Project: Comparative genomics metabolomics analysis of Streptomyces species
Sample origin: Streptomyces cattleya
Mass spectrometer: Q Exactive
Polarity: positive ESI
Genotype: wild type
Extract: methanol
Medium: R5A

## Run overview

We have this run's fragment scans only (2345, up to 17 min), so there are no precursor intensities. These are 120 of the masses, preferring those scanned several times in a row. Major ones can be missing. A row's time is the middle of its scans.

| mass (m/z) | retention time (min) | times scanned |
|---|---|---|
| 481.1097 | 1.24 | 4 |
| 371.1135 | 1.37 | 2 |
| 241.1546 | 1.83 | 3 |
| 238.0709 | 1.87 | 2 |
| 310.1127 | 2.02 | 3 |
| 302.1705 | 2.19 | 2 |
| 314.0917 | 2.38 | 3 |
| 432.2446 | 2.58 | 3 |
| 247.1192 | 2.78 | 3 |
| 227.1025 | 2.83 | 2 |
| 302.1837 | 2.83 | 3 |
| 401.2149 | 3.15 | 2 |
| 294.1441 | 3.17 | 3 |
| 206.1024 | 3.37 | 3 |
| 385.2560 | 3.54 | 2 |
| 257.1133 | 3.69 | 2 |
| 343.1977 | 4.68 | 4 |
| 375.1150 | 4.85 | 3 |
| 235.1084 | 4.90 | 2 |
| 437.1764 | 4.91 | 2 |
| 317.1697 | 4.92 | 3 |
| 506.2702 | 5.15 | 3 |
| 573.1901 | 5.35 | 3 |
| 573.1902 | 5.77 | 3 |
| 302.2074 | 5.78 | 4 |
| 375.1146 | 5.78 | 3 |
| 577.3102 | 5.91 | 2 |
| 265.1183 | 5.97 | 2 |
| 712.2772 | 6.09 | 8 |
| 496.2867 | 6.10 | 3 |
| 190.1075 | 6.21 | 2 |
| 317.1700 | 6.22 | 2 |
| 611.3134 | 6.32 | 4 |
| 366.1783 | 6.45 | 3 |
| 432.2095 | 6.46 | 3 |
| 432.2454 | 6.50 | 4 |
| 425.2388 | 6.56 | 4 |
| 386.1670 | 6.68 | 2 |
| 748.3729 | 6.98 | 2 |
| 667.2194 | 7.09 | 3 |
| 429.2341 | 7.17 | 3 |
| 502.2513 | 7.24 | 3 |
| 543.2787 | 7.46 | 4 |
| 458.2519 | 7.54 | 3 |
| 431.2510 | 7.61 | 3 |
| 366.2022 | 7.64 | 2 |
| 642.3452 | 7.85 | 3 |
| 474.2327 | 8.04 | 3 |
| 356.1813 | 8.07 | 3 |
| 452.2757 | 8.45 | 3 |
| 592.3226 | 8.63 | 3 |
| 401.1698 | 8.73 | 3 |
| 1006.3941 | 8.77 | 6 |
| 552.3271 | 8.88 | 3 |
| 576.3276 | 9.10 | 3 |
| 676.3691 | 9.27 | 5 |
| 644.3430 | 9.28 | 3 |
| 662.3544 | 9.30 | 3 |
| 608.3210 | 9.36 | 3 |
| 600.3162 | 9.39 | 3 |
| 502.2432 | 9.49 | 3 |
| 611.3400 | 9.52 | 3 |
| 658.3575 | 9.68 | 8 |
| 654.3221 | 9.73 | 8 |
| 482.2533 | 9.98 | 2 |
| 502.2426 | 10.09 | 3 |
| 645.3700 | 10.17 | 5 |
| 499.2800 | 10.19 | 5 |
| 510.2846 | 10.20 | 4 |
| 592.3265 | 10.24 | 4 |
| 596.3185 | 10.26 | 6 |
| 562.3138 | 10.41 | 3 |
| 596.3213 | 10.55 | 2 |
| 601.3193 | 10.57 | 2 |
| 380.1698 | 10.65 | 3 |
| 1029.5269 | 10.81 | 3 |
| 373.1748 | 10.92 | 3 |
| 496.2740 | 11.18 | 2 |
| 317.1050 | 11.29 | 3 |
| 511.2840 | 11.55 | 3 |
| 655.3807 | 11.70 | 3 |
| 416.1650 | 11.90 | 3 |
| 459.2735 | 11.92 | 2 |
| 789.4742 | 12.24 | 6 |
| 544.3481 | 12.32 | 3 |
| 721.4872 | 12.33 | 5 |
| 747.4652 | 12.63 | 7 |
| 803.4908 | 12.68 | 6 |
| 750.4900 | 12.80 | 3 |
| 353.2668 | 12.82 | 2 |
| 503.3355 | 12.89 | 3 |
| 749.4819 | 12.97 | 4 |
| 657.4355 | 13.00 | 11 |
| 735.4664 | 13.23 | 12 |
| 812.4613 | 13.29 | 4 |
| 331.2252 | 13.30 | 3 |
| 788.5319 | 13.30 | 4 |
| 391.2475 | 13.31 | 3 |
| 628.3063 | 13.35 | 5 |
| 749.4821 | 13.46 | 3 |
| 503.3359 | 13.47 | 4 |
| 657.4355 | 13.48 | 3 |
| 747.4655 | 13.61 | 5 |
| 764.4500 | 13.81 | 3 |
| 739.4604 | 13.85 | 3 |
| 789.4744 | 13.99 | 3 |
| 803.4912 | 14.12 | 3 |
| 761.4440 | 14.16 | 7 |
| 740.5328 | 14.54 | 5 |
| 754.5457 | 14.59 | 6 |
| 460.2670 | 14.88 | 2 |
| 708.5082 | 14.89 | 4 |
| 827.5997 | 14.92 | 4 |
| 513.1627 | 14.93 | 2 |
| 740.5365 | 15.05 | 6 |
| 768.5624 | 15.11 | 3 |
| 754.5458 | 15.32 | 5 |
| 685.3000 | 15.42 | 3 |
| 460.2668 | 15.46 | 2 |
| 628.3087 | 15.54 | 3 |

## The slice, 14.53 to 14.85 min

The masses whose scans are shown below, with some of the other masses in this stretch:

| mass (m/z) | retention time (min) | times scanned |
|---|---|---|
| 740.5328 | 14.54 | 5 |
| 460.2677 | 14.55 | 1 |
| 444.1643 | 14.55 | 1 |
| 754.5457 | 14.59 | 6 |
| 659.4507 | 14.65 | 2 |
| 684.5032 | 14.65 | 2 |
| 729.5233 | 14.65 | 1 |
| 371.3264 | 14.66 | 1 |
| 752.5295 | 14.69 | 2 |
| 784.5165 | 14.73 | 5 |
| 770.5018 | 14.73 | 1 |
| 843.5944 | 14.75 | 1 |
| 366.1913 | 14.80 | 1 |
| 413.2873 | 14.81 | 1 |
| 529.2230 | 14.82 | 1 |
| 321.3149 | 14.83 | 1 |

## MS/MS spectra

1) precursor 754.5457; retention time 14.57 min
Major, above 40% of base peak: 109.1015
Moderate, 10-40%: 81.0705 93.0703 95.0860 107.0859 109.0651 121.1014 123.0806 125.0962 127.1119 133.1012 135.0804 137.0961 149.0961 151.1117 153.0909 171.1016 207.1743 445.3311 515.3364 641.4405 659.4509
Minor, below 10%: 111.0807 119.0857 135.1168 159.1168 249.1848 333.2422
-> Tentative composition C42H76NO10+. Confidence 0.59.
Fragment ions:
- 81.0705 = C6H9+
- 93.0703 = C7H9+
- 95.0860 = C7H11+
- 107.0859 = C8H11+
- 109.0651 = C7H9O+
- 109.1015 = C8H13+
- 111.0807 = C7H11O+
- 119.0857 = C9H11+
- 121.1014 = C9H13+
- 123.0806 = C8H11O+
- 125.0962 = C8H13O+
- 127.1119 = C8H15O+
- 133.1012 = C10H13+
- 135.0804 = C9H11O+
- 135.1168 = C10H15+
- 137.0961 = C9H13O+
- 149.0961 = C10H13O+
- 151.1117 = C10H15O+
- 153.0909 = C9H13O2+
- 159.1168 = C12H15+
- 171.1016 = C9H15O3+
- 207.1743 = C14H23O+
- 249.1848 = C16H25O2+
- 333.2422 = C21H33O3+
- 445.3311 = C28H45O4+
- 641.4405 = C39H61O7+
- 659.4509 = C39H63O8+

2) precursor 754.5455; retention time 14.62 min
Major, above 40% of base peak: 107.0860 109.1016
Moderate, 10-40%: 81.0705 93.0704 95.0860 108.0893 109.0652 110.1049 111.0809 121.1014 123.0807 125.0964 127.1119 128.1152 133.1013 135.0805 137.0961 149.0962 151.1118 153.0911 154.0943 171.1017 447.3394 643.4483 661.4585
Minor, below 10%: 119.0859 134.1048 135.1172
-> Ion C42H76NO10+, likely [M+NH4]+ of C42H72O10; structure open. Confidence 0.77.
Fragment ions:
- 81.0705 = C6H9+
- 93.0704 = C7H9+
- 95.0860 = C7H11+
- 107.0860 = C8H11+
- 109.0652 = C7H9O+
- 109.1016 = C8H13+
- 111.0809 = C7H11O+
- 119.0859 = C9H11+
- 121.1014 = C9H13+
- 123.0807 = C8H11O+
- 125.0964 = C8H13O+
- 127.1119 = C8H15O+
- 133.1013 = C10H13+
- 135.0805 = C9H11O+
- 135.1172 = C10H15+
- 137.0961 = C9H13O+
- 149.0962 = C10H13O+
- 151.1118 = C10H15O+
- 153.0911 = C9H13O2+
- 171.1017 = C9H15O3+

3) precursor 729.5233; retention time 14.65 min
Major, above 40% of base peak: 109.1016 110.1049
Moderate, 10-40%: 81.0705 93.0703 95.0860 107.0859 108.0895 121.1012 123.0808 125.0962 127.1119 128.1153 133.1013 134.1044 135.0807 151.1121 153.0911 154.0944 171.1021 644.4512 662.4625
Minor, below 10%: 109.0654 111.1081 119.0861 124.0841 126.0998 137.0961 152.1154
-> Tentative composition C39H73N2O10+. This ion alone may not settle the call. Confidence 0.62.
Fragment ions:
- 81.0705 = C6H9+
- 93.0703 = C7H9+
- 95.0860 = C7H11+
- 107.0859 = C8H11+
- 109.0654 = C7H9O+
- 109.1016 = C8H13+
- 119.0861 = C9H11+
- 121.1012 = C9H13+
- 123.0808 = C8H11O+
- 125.0962 = C8H13O+
- 127.1119 = C8H15O+
- 133.1013 = C10H13+
- 135.0807 = C9H11O+
- 137.0961 = C9H13O+
- 151.1121 = C10H15O+
- 153.0911 = C9H13O2+
- 171.1021 = C9H15O3+
- 644.4512 = C35H64O10+•
- 662.4625 = C38H64NO8+

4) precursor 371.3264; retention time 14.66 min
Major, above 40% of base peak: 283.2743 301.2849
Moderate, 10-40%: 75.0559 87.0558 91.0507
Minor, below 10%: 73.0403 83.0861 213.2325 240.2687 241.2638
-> Tentative composition C21H43N2O3+. Confidence 0.81.
Fragment ions:
- 73.0403 = C2H5N2O+
- 75.0559 = C2H7N2O+
- 83.0861 = C6H11+
- 87.0558 = C3H7N2O+
- 91.0507 = C2H7N2O2+
- 213.2325 = C13H29N2+
- 240.2687 = C16H34N+
- 241.2638 = C15H33N2+
- 283.2743 = C17H35N2O+ (loss of C4H8O2)
- 301.2849 = C17H37N2O2+ (loss of C4H6O)

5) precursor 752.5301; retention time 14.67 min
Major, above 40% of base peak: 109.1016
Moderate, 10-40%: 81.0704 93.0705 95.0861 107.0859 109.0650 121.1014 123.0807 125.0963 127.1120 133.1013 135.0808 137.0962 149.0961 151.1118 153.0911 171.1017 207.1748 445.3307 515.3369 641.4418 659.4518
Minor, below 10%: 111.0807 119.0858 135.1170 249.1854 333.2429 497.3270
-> Tentative composition C42H74NO10+. This ion alone may not settle the call. Confidence 0.66.
Fragment ions:
- 81.0704 = C6H9+
- 93.0705 = C7H9+
- 95.0861 = C7H11+
- 107.0859 = C8H11+
- 109.0650 = C7H9O+
- 109.1016 = C8H13+
- 111.0807 = C7H11O+
- 119.0858 = C9H11+
- 121.1014 = C9H13+
- 123.0807 = C8H11O+
- 125.0963 = C8H13O+
- 127.1120 = C8H15O+
- 133.1013 = C10H13+
- 135.0808 = C9H11O+
- 135.1170 = C10H15+
- 137.0962 = C9H13O+
- 149.0961 = C10H13O+
- 151.1118 = C10H15O+
- 153.0911 = C9H13O2+
- 171.1017 = C9H15O3+
- 207.1748 = C14H23O+
- 249.1854 = C16H25O2+
- 333.2429 = C21H33O3+
- 641.4418 = C39H61O7+
- 659.4518 = C39H63O8+

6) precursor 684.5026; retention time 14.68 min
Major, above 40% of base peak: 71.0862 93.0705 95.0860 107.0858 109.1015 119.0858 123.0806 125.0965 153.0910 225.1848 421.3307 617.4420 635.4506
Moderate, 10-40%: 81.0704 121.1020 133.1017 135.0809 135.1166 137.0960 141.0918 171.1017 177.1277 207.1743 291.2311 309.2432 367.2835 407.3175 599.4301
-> Ion C38H70NO9+, likely [M+NH4]+ of C38H66O9; structure open. Confidence 0.97.
Fragment ions:
- 71.0862 = C5H11+
- 81.0704 = C6H9+
- 93.0705 = C7H9+
- 95.0860 = C7H11+
- 107.0858 = C8H11+
- 109.1015 = C8H13+
- 119.0858 = C9H11+
- 121.1020 = C9H13+
- 123.0806 = C8H11O+
- 125.0965 = C8H13O+
- 133.1017 = C10H13+
- 135.0809 = C9H11O+
- 135.1166 = C10H15+
- 137.0960 = C9H13O+
- 141.0918 = C8H13O2+
- 153.0910 = C9H13O2+
- 171.1017 = C9H15O3+
- 177.1277 = C12H17O+
- 207.1743 = C14H23O+
- 225.1848 = C14H25O2+
- 309.2432 = C19H33O3+
- 407.3175 = C25H43O4+
- 599.4301 = C37H59O6+
- 617.4420 = C37H61O7+

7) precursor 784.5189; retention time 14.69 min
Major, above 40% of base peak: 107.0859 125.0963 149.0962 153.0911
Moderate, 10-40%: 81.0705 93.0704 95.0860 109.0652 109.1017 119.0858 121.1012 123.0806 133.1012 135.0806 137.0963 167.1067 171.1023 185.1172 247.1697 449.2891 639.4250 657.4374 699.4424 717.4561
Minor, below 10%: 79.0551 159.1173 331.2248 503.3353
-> [M+NH4]+ of C42H70O12; a weak lead is COC1CC(CC2CCC(C)C(C(C)C(=O)O)O2)OC2(OC(C)(C3CCC(C)(C4OC(C5OC(O)(COC(C)=O)C(C)CC5C)CC4C)O3)CC2C)C1C or something close to it. Confidence 0.52.
Fragment ions:
- 79.0551 = C6H7+
- 81.0705 = C6H9+
- 93.0704 = C7H9+
- 95.0860 = C7H11+
- 107.0859 = C8H11+
- 109.0652 = C7H9O+
- 109.1017 = C8H13+
- 119.0858 = C9H11+
- 121.1012 = C9H13+
- 123.0806 = C8H11O+
- 125.0963 = C8H13O+
- 133.1012 = C10H13+
- 135.0806 = C9H11O+
- 137.0963 = C9H13O+
- 149.0962 = C10H13O+
- 153.0911 = C9H13O2+
- 159.1173 = C12H15+
- 167.1067 = C10H15O2+
- 171.1023 = C9H15O3+
- 185.1172 = C10H17O3+
- 247.1697 = C16H23O2+
- 639.4250 = C39H59O7+
- 657.4374 = C39H61O8+
Possible structures for C42H70O12 [M+NH4]+ (probability):
- COC1CC(CC2CCC(C)C(C(C)C(=O)O)O2)OC2(OC(C)(C3CCC(C)(C4OC(C5OC(O)(COC(C)=O)C(C)CC5C)CC4C)O3)CC2C)C1C: 0.39
- something else: 0.61

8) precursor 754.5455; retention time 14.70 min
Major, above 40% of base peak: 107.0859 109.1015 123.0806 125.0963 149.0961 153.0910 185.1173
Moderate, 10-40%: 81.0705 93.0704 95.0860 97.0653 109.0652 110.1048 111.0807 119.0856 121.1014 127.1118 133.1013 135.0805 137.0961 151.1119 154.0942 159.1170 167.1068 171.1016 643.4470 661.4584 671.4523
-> Ion C42H76NO10+, likely [M+NH4]+ of C42H72O10; structure open. Confidence 0.79.
Fragment ions:
- 81.0705 = C6H9+
- 93.0704 = C7H9+
- 95.0860 = C7H11+
- 97.0653 = C6H9O+
- 107.0859 = C8H11+
- 109.0652 = C7H9O+
- 109.1015 = C8H13+
- 111.0807 = C7H11O+
- 119.0856 = C9H11+
- 121.1014 = C9H13+
- 123.0806 = C8H11O+
- 125.0963 = C8H13O+
- 127.1118 = C8H15O+
- 133.1013 = C10H13+
- 135.0805 = C9H11O+
- 137.0961 = C9H13O+
- 149.0961 = C10H13O+
- 151.1119 = C10H15O+
- 153.0910 = C9H13O2+
- 159.1170 = C12H15+
- 167.1068 = C10H15O2+
- 171.1016 = C9H15O3+
- 185.1173 = C10H17O3+

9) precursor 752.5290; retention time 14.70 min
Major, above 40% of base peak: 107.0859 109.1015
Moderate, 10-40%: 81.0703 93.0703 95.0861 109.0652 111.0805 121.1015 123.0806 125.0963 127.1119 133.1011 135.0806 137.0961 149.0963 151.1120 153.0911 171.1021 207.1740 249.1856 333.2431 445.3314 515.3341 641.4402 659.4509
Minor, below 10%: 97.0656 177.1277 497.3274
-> Low-mass fragments fit 171.1021 C9H15O3+, 151.1120 C10H15O+, 149.0963 C10H13O+, 137.0961 C9H13O+, 135.0806 C9H11O+, 133.1011 C10H13+, 127.1119 C8H15O+, 125.0963 C8H13O+, 123.0806 C8H11O+, 121.1015 C9H13+, 111.0805 C7H11O+, 109.1015 C8H13+, 109.0652 C7H9O+, 107.0859 C8H11+, 95.0861 C7H11+, 93.0703 C7H9+, 81.0703 C6H9+.

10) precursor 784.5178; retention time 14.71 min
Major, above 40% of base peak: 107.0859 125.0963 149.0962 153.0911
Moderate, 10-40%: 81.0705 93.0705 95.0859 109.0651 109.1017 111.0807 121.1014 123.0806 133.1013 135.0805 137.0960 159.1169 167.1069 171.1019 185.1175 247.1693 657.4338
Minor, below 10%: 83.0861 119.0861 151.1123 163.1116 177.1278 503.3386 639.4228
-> [M+NH4]+ of C42H70O12; a weak lead is COC1CC(CC2CCC(C)C(C(C)C(=O)O)O2)OC2(OC(C)(C3CCC(C)(C4OC(C5OC(O)(COC(C)=O)C(C)CC5C)CC4C)O3)CC2C)C1C or something close to it. Confidence 0.52.
Fragment ions:
- 81.0705 = C6H9+
- 83.0861 = C6H11+
- 93.0705 = C7H9+
- 95.0859 = C7H11+
- 107.0859 = C8H11+
- 109.0651 = C7H9O+
- 109.1017 = C8H13+
- 111.0807 = C7H11O+
- 119.0861 = C9H11+
- 121.1014 = C9H13+
- 123.0806 = C8H11O+
- 125.0963 = C8H13O+
- 133.1013 = C10H13+
- 135.0805 = C9H11O+
- 137.0960 = C9H13O+
- 149.0962 = C10H13O+
- 151.1123 = C10H15O+
- 153.0911 = C9H13O2+
- 159.1169 = C12H15+
- 163.1116 = C11H15O+
- 167.1069 = C10H15O2+
- 171.1019 = C9H15O3+
- 177.1278 = C12H17O+
- 185.1175 = C10H17O3+
- 247.1693 = C16H23O2+
- 503.3386 = C30H47O6+
Possible structures for C42H70O12 [M+NH4]+ (probability):
- COC1CC(CC2CCC(C)C(C(C)C(=O)O)O2)OC2(OC(C)(C3CCC(C)(C4OC(C5OC(O)(COC(C)=O)C(C)CC5C)CC4C)O3)CC2C)C1C: 0.39
- something else: 0.61

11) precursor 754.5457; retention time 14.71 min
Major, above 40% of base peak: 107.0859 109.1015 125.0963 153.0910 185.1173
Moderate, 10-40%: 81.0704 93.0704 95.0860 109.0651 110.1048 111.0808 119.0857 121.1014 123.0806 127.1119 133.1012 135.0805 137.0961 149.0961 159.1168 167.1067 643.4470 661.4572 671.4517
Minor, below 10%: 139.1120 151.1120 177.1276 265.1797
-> Ion C42H76NO10+, likely [M+NH4]+ of C42H72O10; structure open. Confidence 0.78.
Fragment ions:
- 81.0704 = C6H9+
- 93.0704 = C7H9+
- 95.0860 = C7H11+
- 107.0859 = C8H11+
- 109.0651 = C7H9O+
- 109.1015 = C8H13+
- 111.0808 = C7H11O+
- 119.0857 = C9H11+
- 121.1014 = C9H13+
- 123.0806 = C8H11O+
- 125.0963 = C8H13O+
- 127.1119 = C8H15O+
- 133.1012 = C10H13+
- 135.0805 = C9H11O+
- 137.0961 = C9H13O+
- 139.1120 = C9H15O+
- 149.0961 = C10H13O+
- 151.1120 = C10H15O+
- 153.0910 = C9H13O2+
- 159.1168 = C12H15+
- 167.1067 = C10H15O2+
- 177.1276 = C12H17O+
- 185.1173 = C10H17O3+
- 265.1797 = C16H25O3+

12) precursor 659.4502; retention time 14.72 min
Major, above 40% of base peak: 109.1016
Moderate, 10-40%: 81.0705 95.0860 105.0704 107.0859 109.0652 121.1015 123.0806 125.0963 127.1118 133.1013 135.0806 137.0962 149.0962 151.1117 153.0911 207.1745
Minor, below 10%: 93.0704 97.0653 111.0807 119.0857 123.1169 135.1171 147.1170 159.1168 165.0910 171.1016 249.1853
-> Ion C39H63O8+, likely [M+H]+ of C39H62O8; structure open. Confidence 0.75.
Fragment ions:
- 81.0705 = C6H9+
- 93.0704 = C7H9+
- 95.0860 = C7H11+
- 97.0653 = C6H9O+
- 105.0704 = C8H9+
- 107.0859 = C8H11+
- 109.0652 = C7H9O+
- 109.1016 = C8H13+
- 111.0807 = C7H11O+
- 119.0857 = C9H11+
- 121.1015 = C9H13+
- 123.0806 = C8H11O+
- 123.1169 = C9H15+
- 125.0963 = C8H13O+
- 127.1118 = C8H15O+
- 133.1013 = C10H13+
- 135.0806 = C9H11O+
- 135.1171 = C10H15+
- 137.0962 = C9H13O+
- 147.1170 = C11H15+
- 149.0962 = C10H13O+
- 151.1117 = C10H15O+
- 153.0911 = C9H13O2+
- 159.1168 = C12H15+
- 165.0910 = C10H13O2+
- 171.1016 = C9H15O3+
- 207.1745 = C14H23O+
- 249.1853 = C16H25O2+
Possible structures for C39H62O8 [M+H]+ (probability):
- C=CC=CCCC1OC2CCC3(C)OC4C(O)CC5(C)OC(CCC=C(C)C(C)=CCO)C(C)CC5OC4CC3OC2CCC1(C)O: 0.35
- something else: 0.65

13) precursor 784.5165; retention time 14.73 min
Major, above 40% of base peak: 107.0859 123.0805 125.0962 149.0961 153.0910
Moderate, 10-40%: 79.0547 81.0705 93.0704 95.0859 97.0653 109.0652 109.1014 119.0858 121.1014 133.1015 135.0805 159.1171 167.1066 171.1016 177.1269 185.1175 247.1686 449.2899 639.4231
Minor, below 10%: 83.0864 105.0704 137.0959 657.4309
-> Low-mass fragments fit 171.1016 C9H15O3+, 159.1171 C12H15+, 149.0961 C10H13O+, 137.0959 C9H13O+, 135.0805 C9H11O+, 133.1015 C10H13+, 125.0962 C8H13O+, 123.0805 C8H11O+, 121.1014 C9H13+, 119.0858 C9H11+, 109.1014 C8H13+, 109.0652 C7H9O+, 107.0859 C8H11+, 105.0704 C8H9+, 97.0653 C6H9O+, 95.0859 C7H11+, 93.0704 C7H9+, 81.0705 C6H9+, 79.0547 C6H7+.

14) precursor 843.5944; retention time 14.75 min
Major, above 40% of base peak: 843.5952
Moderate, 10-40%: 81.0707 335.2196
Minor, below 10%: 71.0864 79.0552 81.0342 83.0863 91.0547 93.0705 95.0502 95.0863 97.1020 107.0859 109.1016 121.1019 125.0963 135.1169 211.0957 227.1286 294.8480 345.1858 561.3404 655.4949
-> Tentative composition C45H83N2O12+. This ion alone may not settle the call. Confidence 0.75.
Fragment ions:
- 71.0864 = C5H11+
- 79.0552 = C6H7+
- 81.0342 = C5H5O+
- 81.0707 = C6H9+
- 83.0863 = C6H11+
- 91.0547 = C7H7+
- 93.0705 = C7H9+
- 95.0502 = C6H7O+
- 95.0863 = C7H11+
- 97.1020 = C7H13+
- 107.0859 = C8H11+
- 109.1016 = C8H13+
- 121.1019 = C9H13+
- 125.0963 = C8H13O+
- 135.1169 = C10H15+
- 227.1286 = C12H19O4+
- 345.1858 = C24H25O2+
- 561.3404 = C27H49N2O10+
- 843.5952 = C45H83N2O12+ (precursor)

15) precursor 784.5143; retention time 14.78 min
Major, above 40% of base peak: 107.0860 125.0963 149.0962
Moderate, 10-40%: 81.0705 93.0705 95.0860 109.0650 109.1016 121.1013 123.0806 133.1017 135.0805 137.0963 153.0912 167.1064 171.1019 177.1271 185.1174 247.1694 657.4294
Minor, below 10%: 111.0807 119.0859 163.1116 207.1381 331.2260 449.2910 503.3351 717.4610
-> Low-mass fragments fit 171.1019 C9H15O3+, 163.1116 C11H15O+, 149.0962 C10H13O+, 137.0963 C9H13O+, 135.0805 C9H11O+, 133.1017 C10H13+, 125.0963 C8H13O+, 123.0806 C8H11O+, 121.1013 C9H13+, 119.0859 C9H11+, 111.0807 C7H11O+, 109.1016 C8H13+, 109.0650 C7H9O+, 107.0860 C8H11+, 95.0860 C7H11+, 93.0705 C7H9+, 81.0705 C6H9+.

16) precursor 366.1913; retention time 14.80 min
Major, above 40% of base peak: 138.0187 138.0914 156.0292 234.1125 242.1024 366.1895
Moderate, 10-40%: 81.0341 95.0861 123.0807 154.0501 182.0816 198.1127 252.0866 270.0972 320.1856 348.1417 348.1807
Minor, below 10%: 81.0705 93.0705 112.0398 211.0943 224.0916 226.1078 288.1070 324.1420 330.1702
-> Ion C19H28NO6+, likely [M+H]+ of C19H27NO6; structure open. Confidence 0.97.
Fragment ions:
- 81.0341 = C5H5O+
- 81.0705 = C6H9+
- 93.0705 = C7H9+
- 95.0861 = C7H11+
- 112.0398 = C5H6NO2+
- 123.0807 = C8H11O+
- 138.0187 = C6H4NO3+
- 138.0914 = C8H12NO+
- 154.0501 = C7H8NO3+
- 156.0292 = C6H6NO4+
- 182.0816 = C9H12NO3+
- 198.1127 = C10H16NO3+
- 224.0916 = C11H14NO4+
- 226.1078 = C11H16NO4+
- 234.1125 = C13H16NO3+
- 242.1024 = C11H16NO5+
- 252.0866 = C12H14NO5+
- 270.0972 = C12H16NO6+ (loss of C7H12)
- 320.1856 = C18H26NO4+ (loss of CH2O2)
- 330.1702 = C19H24NO4+ (loss of 2 H2O)
- 348.1807 = C19H26NO5+ (loss of H2O)
- 366.1895 = C19H28NO6+ (precursor)
Possible structures for C19H27NO6 [M+H]+ (probability):
- Harzianic acid, CCCC=CC=CC(O)=C1C(=O)C(CC(O)(C(=O)O)C(C)C)N(C)C1=O: 0.45
- something else: 0.55

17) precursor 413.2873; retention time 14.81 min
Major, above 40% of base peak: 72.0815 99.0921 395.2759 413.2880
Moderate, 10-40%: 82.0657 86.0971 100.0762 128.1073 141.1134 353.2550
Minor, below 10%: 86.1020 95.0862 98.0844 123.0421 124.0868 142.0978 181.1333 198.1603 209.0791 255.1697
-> [M+H]+ of C19H36N6O4; probably Leupeptin analogue LVR (or VLR), CC(=O)NC(CC(C)C)C(=O)NC(C(=O)NC(C=O)CCCN=C(N)N)C(C)C or a near isomer. Confidence 0.71. Likely class: Carboxylic acids and derivatives.
Fragment ions:
- 72.0815 = C4H10N+
- 82.0657 = C5H8N+
- 86.0971 = C5H12N+
- 95.0862 = C7H11+
- 99.0921 = C5H11N2+
- 100.0762 = C5H10NO+
- 124.0868 = C6H10N3+
- 128.1073 = C7H14NO+
- 141.1134 = C6H13N4+
- 142.0978 = C6H12N3O+
- 181.1333 = C10H17N2O+
- 198.1603 = C10H20N3O+
- 209.0791 = C7H9N6O2+
- 353.2550 = C18H33N4O3+ (loss of CH4N2O)
- 413.2880 = C19H37N6O4+ (precursor)

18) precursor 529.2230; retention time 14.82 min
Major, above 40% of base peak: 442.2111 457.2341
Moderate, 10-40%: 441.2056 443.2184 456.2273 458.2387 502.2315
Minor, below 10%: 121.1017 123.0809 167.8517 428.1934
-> Low-mass fragments fit 123.0809 C8H11O+, 121.1017 C9H13+.

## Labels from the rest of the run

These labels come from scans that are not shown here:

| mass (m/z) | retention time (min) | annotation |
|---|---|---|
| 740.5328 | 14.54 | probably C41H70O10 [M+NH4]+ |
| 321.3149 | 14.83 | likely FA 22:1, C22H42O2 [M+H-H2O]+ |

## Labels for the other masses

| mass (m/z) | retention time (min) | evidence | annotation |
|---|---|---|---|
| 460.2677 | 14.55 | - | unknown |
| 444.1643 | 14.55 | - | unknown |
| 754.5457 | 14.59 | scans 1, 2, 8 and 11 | probably C42H72O10 [M+NH4]+ |
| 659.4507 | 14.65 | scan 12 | probably C39H62O8 [M+H]+ |
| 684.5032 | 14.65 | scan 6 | probably C38H66O9 [M+NH4]+ |
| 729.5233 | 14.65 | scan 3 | tentatively C39H73N2O10+ |
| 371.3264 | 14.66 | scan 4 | tentatively C21H43N2O3+ |
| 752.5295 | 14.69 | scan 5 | tentatively C42H74NO10+ |
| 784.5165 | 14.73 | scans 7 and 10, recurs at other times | tentatively COC1CC(CC2CCC(C)C(C(C)C(=O)O)O2)OC2(OC(C)(C3CCC(C)(C4OC(C5OC(O)(COC(C)=O)C(C)CC5C)CC4C)O3)CC2C)C1C or an isomer, C42H70O12 [M+NH4]+ (perhaps background, or a peak's tail) |
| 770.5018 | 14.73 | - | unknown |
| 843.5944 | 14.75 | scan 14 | tentatively C45H83N2O12+ |
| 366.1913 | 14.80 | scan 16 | probably C19H27NO6 [M+H]+ |
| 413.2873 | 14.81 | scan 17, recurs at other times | likely Leupeptin analogue LVR (or VLR) or an isomer, C19H36N6O4 [M+H]+ (perhaps background, or a peak's tail) |
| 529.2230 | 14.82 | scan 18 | unknown |